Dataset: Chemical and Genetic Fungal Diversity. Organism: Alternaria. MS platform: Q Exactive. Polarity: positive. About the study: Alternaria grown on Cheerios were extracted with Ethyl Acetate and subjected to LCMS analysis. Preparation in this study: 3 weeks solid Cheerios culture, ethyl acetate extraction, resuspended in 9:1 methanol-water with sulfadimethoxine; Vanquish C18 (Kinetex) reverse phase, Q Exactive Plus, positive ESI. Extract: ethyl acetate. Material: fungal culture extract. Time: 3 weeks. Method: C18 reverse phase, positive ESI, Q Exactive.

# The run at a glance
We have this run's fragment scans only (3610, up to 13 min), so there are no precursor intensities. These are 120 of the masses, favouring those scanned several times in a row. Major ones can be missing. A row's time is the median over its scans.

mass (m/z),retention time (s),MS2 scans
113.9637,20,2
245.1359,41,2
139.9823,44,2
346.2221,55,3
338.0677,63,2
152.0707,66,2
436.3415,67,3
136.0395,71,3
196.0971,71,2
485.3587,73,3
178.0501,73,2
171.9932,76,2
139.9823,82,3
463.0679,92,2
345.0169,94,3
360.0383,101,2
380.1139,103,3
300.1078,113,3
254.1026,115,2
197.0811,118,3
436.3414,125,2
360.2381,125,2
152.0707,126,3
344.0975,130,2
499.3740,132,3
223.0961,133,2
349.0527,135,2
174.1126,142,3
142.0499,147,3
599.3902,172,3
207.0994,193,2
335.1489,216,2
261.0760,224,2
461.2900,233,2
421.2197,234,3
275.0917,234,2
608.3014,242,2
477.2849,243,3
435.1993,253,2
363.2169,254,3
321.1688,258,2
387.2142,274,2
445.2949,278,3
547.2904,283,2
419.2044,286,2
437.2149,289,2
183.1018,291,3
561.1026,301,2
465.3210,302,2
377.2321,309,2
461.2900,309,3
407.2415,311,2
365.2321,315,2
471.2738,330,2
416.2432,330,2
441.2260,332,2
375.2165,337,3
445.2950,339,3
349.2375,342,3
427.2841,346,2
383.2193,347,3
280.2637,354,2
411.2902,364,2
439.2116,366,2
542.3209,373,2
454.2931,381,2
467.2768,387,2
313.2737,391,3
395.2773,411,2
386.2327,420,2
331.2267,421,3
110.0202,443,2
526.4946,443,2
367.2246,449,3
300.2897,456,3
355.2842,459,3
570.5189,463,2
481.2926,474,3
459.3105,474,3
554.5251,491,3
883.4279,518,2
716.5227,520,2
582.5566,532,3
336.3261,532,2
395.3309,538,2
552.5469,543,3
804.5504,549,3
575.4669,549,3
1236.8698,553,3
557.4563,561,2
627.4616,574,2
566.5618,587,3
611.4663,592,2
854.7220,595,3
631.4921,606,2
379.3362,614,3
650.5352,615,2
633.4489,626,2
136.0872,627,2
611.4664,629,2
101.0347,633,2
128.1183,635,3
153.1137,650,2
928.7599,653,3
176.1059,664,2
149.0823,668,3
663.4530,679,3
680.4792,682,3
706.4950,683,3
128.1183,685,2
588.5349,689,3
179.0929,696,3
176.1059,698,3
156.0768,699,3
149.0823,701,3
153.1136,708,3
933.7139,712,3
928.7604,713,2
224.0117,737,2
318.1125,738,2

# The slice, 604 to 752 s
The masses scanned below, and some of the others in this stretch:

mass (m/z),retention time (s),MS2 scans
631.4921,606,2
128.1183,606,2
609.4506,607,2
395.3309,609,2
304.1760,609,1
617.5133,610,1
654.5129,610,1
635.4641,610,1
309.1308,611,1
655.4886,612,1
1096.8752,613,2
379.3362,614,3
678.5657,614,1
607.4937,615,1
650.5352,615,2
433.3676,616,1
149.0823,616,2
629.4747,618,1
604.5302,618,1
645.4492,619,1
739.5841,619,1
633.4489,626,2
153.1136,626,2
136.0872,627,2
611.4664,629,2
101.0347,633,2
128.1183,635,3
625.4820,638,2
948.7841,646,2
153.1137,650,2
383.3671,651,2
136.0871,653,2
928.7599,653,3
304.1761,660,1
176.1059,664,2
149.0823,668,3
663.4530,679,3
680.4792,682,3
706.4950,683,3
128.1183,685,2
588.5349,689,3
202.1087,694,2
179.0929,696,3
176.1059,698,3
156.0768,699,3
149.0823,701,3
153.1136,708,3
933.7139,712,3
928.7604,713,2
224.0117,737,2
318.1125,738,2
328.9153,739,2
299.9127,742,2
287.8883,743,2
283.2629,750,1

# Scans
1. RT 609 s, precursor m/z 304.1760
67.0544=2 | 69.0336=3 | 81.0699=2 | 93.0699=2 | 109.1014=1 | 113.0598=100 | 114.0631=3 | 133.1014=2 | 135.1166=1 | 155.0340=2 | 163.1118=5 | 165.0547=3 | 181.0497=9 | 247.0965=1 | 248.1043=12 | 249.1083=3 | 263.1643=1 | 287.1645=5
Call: [M+NH4]+ of C14H22O6; a weak lead is C=C(C)C(=O)OCCOCCOCCOC(=O)C(=C)C or something close to it. Confidence 0.52. Class: Carboxylic acids and derivatives.
Fragment ions: 113.0598 C6H9O2+ | 163.1118 C11H15O+
Structure candidates for C14H22O6 [M+NH4]+, most likely first: C=C(C)C(=O)OCCOCCOCCOC(=O)C(=C)C: 42% | other: 58%

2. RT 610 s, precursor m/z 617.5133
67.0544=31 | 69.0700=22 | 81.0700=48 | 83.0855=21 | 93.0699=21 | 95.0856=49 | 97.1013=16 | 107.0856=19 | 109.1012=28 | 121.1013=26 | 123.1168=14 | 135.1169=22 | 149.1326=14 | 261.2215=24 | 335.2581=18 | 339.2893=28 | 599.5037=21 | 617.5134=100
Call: Best ion formula, uncertain: C39H69O5+. Confidence 0.70.
Fragment ions: 67.0544 C5H7+ | 69.0700 C5H9+ | 81.0700 C6H9+ | 83.0855 C6H11+ | 93.0699 C7H9+ | 95.0856 C7H11+ | 97.1013 C7H13+ | 107.0856 C8H11+ | 109.1012 C8H13+ | 123.1168 C9H15+ | 135.1169 C10H15+ | 149.1326 C11H17+ | 261.2215 C18H29O+ | 335.2581 C21H35O3+ | 339.2893 C21H39O3+ | 599.5037 C39H67O4+ (H2O lost) | 617.5134 C39H69O5+ precursor

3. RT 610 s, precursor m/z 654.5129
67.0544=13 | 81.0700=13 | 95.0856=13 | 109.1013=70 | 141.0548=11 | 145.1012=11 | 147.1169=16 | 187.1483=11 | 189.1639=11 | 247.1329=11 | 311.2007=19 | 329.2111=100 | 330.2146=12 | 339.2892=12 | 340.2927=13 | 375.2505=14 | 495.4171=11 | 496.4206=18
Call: By mass alone: 147.1169 C11H15+, 145.1012 C11H13+, 141.0548 C7H9O3+, 109.1013 C8H13+, 95.0856 C7H11+, 81.0700 C6H9+, 67.0544 C5H7+. Formula: undetermined. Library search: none.

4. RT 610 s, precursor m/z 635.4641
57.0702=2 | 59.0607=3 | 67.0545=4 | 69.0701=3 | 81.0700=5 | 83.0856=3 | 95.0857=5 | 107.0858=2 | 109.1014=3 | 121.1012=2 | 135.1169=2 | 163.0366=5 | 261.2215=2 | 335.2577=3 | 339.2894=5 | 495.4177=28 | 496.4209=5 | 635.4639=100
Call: Best ion formula, uncertain: C39H64NaO5+. This ion alone may not settle the call. Confidence 0.57.
Fragment ions: 57.0702 C4H9+ | 67.0545 C5H7+ | 69.0701 C5H9+ | 81.0700 C6H9+ | 83.0856 C6H11+ | 95.0857 C7H11+ | 107.0858 C8H11+ | 109.1014 C8H13+ | 135.1169 C10H15+ | 163.0366 C7H8NaO3+ | 261.2215 C18H29O+ | 335.2577 C21H35O3+ | 339.2894 C21H39O3+ | 495.4177 C32H56NaO2+ | 635.4639 C39H64NaO5+ precursor

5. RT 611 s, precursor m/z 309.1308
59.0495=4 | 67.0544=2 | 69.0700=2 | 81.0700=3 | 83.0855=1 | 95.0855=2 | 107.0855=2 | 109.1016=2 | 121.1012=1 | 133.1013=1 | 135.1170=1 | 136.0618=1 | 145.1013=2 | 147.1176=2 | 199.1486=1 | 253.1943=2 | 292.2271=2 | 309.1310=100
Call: Ion C14H22NaO6+, likely [M+Na]+ of C14H22O6; structure open. Confidence 0.71.
Fragment ions: 59.0495 C3H7O+ | 67.0544 C5H7+ | 69.0700 C5H9+ | 81.0700 C6H9+ | 83.0855 C6H11+ | 95.0855 C7H11+ | 107.0855 C8H11+ | 109.1016 C8H13+ | 133.1013 C10H13+ | 135.1170 C10H15+ | 145.1013 C11H13+ | 147.1176 C11H15+ | 309.1310 C14H22NaO6+ precursor

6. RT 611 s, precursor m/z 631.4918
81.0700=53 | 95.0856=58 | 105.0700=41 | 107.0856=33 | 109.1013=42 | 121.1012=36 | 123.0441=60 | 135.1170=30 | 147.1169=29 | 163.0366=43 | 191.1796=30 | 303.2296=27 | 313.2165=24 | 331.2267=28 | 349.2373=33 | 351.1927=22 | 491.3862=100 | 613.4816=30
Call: Best ion formula, uncertain: C37H68NaO6+. Confidence 0.89.
Fragment ions: 81.0700 C6H9+ | 95.0856 C7H11+ | 105.0700 C8H9+ | 107.0856 C8H11+ | 109.1013 C8H13+ | 123.0441 C7H7O2+ | 135.1170 C10H15+ | 147.1169 C11H15+ | 163.0366 C7H8NaO3+ | 191.1796 C14H23+ | 303.2296 C18H32NaO2+ | 313.2165 C21H29O2+ | 331.2267 C21H31O3+ | 349.2373 C21H33O4+ | 613.4816 C37H66NaO5+ (H2O lost)

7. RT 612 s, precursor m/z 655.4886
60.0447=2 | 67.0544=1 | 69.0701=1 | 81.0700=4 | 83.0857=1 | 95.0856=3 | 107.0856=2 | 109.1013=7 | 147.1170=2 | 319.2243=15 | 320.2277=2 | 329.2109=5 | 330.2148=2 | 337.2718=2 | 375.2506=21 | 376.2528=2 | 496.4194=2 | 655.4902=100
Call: Best ion formula, uncertain: C39H68NaO6+. Confidence 0.59.
Fragment ions: 67.0544 C5H7+ | 69.0701 C5H9+ | 81.0700 C6H9+ | 83.0857 C6H11+ | 95.0856 C7H11+ | 107.0856 C8H11+ | 109.1013 C8H13+ | 147.1170 C11H15+ | 319.2243 C18H32NaO3+ | 329.2109 C21H29O3+ | 337.2718 C19H38NaO3+ | 375.2506 C21H36NaO4+ | 655.4902 C39H68NaO6+ precursor

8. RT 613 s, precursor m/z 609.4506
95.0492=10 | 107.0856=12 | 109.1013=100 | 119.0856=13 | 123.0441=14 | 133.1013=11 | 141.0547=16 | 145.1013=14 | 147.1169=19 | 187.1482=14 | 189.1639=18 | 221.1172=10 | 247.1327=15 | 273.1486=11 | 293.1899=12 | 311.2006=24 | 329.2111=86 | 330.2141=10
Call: Ion C39H61O5+, likely [M+H]+ of C39H60O5; structure open. A better scan would help confirm this. Confidence 0.73.
Fragment ions: 95.0492 C6H7O+ | 107.0856 C8H11+ | 109.1013 C8H13+ | 119.0856 C9H11+ | 123.0441 C7H7O2+ | 133.1013 C10H13+ | 141.0547 C7H9O3+ | 145.1013 C11H13+ | 147.1169 C11H15+ | 187.1482 C14H19+ | 189.1639 C14H21+ | 221.1172 C13H17O3+ | 247.1327 C15H19O3+ | 273.1486 C17H21O3+ | 293.1899 C21H25O+ | 311.2006 C21H27O2+ | 329.2111 C21H29O3+

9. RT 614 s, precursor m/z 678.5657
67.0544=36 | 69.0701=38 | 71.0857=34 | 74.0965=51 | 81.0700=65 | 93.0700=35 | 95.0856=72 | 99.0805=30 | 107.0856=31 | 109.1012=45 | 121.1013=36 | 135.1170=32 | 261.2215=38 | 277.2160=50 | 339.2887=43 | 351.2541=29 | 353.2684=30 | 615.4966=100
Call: Best ion formula, uncertain: C41H76NO6+. Confidence 0.81.
Fragment ions: 67.0544 C5H7+ | 69.0701 C5H9+ | 71.0857 C5H11+ | 81.0700 C6H9+ | 93.0700 C7H9+ | 95.0856 C7H11+ | 99.0805 C6H11O+ | 107.0856 C8H11+ | 109.1012 C8H13+ | 135.1170 C10H15+ | 261.2215 C18H29O+ | 277.2160 C18H29O2+ | 339.2887 C21H39O3+ | 351.2541 C21H35O4+ | 353.2684 C21H37O4+

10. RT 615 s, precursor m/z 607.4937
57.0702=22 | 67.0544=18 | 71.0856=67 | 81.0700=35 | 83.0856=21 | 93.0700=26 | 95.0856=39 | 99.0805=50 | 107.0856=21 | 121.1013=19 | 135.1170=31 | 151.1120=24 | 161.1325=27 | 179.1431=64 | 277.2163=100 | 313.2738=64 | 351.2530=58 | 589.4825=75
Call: Best ion formula, uncertain: C37H67O6+.
Fragment ions: 57.0702 C4H9+ | 67.0544 C5H7+ | 71.0856 C5H11+ | 81.0700 C6H9+ | 83.0856 C6H11+ | 93.0700 C7H9+ | 95.0856 C7H11+ | 99.0805 C6H11O+ | 107.0856 C8H11+ | 135.1170 C10H15+ | 151.1120 C10H15O+ | 161.1325 C12H17+ | 179.1431 C12H19O+ | 277.2163 C18H29O2+ | 313.2738 C19H37O3+ | 351.2530 C21H35O4+ | 589.4825 C37H65O5+ (H2O lost)

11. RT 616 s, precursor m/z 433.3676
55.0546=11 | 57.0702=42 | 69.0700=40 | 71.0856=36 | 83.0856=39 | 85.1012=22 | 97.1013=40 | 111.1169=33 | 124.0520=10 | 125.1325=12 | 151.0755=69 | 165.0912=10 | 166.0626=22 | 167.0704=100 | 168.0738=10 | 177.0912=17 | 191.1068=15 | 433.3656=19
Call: Ion C28H49O3+, likely [M+H]+ of C28H48O3; structure open. Confidence 0.70. Class: Prenol lipids. A better scan would help confirm this.
Fragment ions: 55.0546 C4H7+ | 57.0702 C4H9+ | 69.0700 C5H9+ | 71.0856 C5H11+ | 83.0856 C6H11+ | 85.1012 C6H13+ | 97.1013 C7H13+ | 111.1169 C8H15+ | 124.0520 C7H8O2+• | 125.1325 C9H17+ | 151.0755 C9H11O2+ | 165.0912 C10H13O2+ | 166.0626 C9H10O3+• | 167.0704 C9H11O3+ | 177.0912 C11H13O2+ | 191.1068 C12H15O2+ | 433.3656 C28H49O3+ precursor

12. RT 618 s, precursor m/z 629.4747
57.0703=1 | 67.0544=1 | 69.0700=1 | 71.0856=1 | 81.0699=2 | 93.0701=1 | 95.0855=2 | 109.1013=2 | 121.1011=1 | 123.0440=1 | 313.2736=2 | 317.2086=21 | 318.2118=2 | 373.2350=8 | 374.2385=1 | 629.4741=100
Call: Best ion formula, uncertain: C37H66NaO6+.
Fragment ions: 57.0703 C4H9+ | 69.0700 C5H9+ | 71.0856 C5H11+ | 81.0699 C6H9+ | 95.0855 C7H11+ | 109.1013 C8H13+ | 123.0440 C7H7O2+ | 313.2736 C19H37O3+ | 317.2086 C18H30NaO3+ | 373.2350 C21H34NaO4+ | 629.4741 C37H66NaO6+ precursor

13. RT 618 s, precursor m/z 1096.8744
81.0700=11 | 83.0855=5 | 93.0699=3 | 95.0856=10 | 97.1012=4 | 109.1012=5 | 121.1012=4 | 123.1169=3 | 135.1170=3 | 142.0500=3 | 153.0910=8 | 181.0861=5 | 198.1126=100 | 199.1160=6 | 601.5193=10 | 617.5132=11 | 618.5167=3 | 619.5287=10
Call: By mass alone: 153.0910 C9H13O2+, 109.1012 C8H13+, 95.0856 C7H11+, 83.0855 C6H11+, 81.0700 C6H9+. Formula: undetermined. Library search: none.

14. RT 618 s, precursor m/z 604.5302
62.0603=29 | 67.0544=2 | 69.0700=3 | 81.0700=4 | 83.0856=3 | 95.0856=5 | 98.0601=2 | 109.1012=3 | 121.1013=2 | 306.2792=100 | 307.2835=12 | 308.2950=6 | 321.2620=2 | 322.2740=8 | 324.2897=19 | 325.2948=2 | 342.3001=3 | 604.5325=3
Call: Ion formula C38H70NO4+; adduct and structure open. A better scan would help confirm this. Confidence 0.95.
Fragment ions: 62.0603 C2H8NO+ | 81.0700 C6H9+ | 95.0856 C7H11+ | 306.2792 C20H36NO+ | 308.2950 C20H38NO+ | 322.2740 C20H36NO2+ | 324.2897 C20H38NO2+ | 604.5325 C38H70NO4+ precursor

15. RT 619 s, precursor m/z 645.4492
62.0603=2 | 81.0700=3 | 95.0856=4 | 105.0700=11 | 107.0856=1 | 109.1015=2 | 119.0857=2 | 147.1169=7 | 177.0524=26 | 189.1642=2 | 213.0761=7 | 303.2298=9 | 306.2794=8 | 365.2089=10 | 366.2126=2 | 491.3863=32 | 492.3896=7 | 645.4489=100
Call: Best ion formula, uncertain: C37H66KO6+.
Fragment ions: 81.0700 C6H9+ | 95.0856 C7H11+ | 105.0700 C8H9+ | 107.0856 C8H11+ | 109.1015 C8H13+ | 119.0857 C9H11+ | 147.1169 C11H15+ | 189.1642 C14H21+ | 213.0761 C10H13O5+ | 365.2089 C19H34KO4+ | 491.3863 C29H56KO3+ | 645.4489 C37H66KO6+ precursor

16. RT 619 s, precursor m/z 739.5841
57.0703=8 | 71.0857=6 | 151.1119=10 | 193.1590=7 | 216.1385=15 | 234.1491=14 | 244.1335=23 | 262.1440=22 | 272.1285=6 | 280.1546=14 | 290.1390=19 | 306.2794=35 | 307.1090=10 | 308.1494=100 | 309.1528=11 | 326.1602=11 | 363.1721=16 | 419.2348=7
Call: Best ion formula, uncertain: C42H79N2O8+. This ion alone may not settle the call. Confidence 0.62.
Fragment ions: 57.0703 C4H9+ | 71.0857 C5H11+ | 151.1119 C10H15O+ | 193.1590 C13H21O+ | 216.1385 C14H18NO+ | 234.1491 C14H20NO2+ | 244.1335 C15H18NO2+ | 262.1440 C15H20NO3+ | 272.1285 C16H18NO3+ | 280.1546 C15H22NO4+ | 290.1390 C16H20NO4+ | 306.2794 C20H36NO+ | 308.1494 C16H22NO5+ | 326.1602 C16H24NO6+

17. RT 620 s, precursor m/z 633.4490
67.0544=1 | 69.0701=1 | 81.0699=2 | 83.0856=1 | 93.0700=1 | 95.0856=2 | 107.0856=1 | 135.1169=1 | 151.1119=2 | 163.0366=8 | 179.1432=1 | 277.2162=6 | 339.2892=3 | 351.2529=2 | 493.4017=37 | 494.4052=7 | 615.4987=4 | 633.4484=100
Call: Ion C39H62NaO5+, likely [M+Na]+ of C39H62O5; structure open. A better scan would help confirm this. Confidence 0.79.
Fragment ions: 81.0699 C6H9+ | 95.0856 C7H11+ | 151.1119 C10H15O+ | 163.0366 C7H8NaO3+ | 277.2162 C18H29O2+ | 339.2892 C21H39O3+ | 351.2529 C21H35O4+ | 493.4017 C32H54NaO2+ | 633.4484 C39H62NaO5+ precursor

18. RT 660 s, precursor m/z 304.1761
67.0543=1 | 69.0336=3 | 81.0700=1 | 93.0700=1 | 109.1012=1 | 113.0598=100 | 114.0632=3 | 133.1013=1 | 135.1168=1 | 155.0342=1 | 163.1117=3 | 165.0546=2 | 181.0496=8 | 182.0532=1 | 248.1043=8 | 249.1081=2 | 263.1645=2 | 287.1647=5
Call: [M+NH4]+ of C14H22O6; a weak lead is C=C(C)C(=O)OCCOCCOCCOC(=O)C(=C)C or something close to it. Confidence 0.52. Class: Carboxylic acids and derivatives.
Fragment ions: 113.0598 C6H9O2+
Structure candidates for C14H22O6 [M+NH4]+, most likely first: C=C(C)C(=O)OCCOCCOCCOC(=O)C(=C)C: 42% | other: 58%

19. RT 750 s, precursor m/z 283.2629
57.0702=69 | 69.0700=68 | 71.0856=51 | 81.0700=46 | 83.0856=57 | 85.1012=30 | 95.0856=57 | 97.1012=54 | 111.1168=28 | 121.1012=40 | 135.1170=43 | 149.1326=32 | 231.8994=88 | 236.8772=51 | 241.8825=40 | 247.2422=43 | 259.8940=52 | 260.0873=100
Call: Ion formula C18H35O2+; adduct and structure open. Confidence 1.00. Class: Fatty Acyls.
Fragment ions: 57.0702 C4H9+ | 69.0700 C5H9+ | 71.0856 C5H11+ | 81.0700 C6H9+ | 83.0856 C6H11+ | 85.1012 C6H13+ | 95.0856 C7H11+ | 97.1012 C7H13+ | 111.1168 C8H15+ | 135.1170 C10H15+ | 149.1326 C11H17+ | 247.2422 C18H31+ (2 H2O lost)

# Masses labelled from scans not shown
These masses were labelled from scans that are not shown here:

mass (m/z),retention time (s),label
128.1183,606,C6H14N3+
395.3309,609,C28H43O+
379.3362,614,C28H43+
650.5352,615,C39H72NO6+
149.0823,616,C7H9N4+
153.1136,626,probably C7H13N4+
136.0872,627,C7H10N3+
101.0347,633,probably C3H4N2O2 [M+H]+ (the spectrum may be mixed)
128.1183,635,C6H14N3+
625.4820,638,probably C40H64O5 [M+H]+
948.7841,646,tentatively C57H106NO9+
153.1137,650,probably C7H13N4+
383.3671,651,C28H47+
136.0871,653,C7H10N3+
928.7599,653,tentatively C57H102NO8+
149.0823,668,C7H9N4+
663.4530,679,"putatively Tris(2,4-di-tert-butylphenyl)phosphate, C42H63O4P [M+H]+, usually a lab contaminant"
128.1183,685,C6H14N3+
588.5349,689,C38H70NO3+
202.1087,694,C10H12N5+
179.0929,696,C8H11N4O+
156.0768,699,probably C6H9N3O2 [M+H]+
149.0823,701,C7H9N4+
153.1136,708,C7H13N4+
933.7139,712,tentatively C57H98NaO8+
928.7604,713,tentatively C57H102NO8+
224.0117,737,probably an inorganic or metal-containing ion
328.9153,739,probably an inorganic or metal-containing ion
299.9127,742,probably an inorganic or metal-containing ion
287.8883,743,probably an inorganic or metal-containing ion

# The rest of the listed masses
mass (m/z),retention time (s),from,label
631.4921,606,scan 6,tentatively C37H68NaO6+
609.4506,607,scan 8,probably C39H60O5 [M+H]+
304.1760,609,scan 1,"tentatively C=C(C)C(=O)OCCOCCOCCOC(=O)C(=C)C or an isomer, C14H22O6 [M+NH4]+, usually a lab contaminant"
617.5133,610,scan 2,tentatively C39H69O5+
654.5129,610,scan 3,unknown
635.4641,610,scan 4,tentatively C39H64NaO5+
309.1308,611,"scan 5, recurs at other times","probably C14H22O6 [M+Na]+ (perhaps background, or a peak's tail)"
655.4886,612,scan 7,tentatively C39H68NaO6+
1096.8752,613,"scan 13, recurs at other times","unknown (perhaps background, or a peak's tail)"
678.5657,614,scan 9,tentatively C41H76NO6+
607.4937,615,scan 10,tentatively C37H67O6+
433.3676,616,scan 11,probably C28H48O3 [M+H]+
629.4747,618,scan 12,tentatively C37H66NaO6+
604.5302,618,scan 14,probably C38H70NO4+
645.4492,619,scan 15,tentatively C37H66KO6+
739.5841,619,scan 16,tentatively C42H79N2O8+
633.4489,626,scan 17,probably C39H62O5 [M+Na]+
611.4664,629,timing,probably [M+H]+ of the molecule that gives 633.4489 (C39H62O5)
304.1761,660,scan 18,"tentatively C=C(C)C(=O)OCCOCCOCCOC(=O)C(=C)C or an isomer, C14H22O6 [M+NH4]+, usually a lab contaminant"
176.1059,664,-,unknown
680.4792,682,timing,"probably [M+NH4]+ of the molecule that gives 663.4530 (putatively Tris(2,4-di-tert-butylphenyl)phosphate), usually a lab contaminant"
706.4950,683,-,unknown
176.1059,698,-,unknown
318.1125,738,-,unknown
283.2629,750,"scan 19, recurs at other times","C18H35O2+ (perhaps background, or a peak's tail)"

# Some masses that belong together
- At 626 s, 2 masses probably come from one molecule, C39H62O5: 633.4489 [M+Na]+ and 611.4664 [M+H]+.
- At 679 s, 2 masses probably come from one molecule, putatively Tris(2,4-di-tert-butylphenyl)phosphate (C42H63O4P), usually a lab contaminant: 663.4530 [M+H]+ and 680.4792 [M+NH4]+.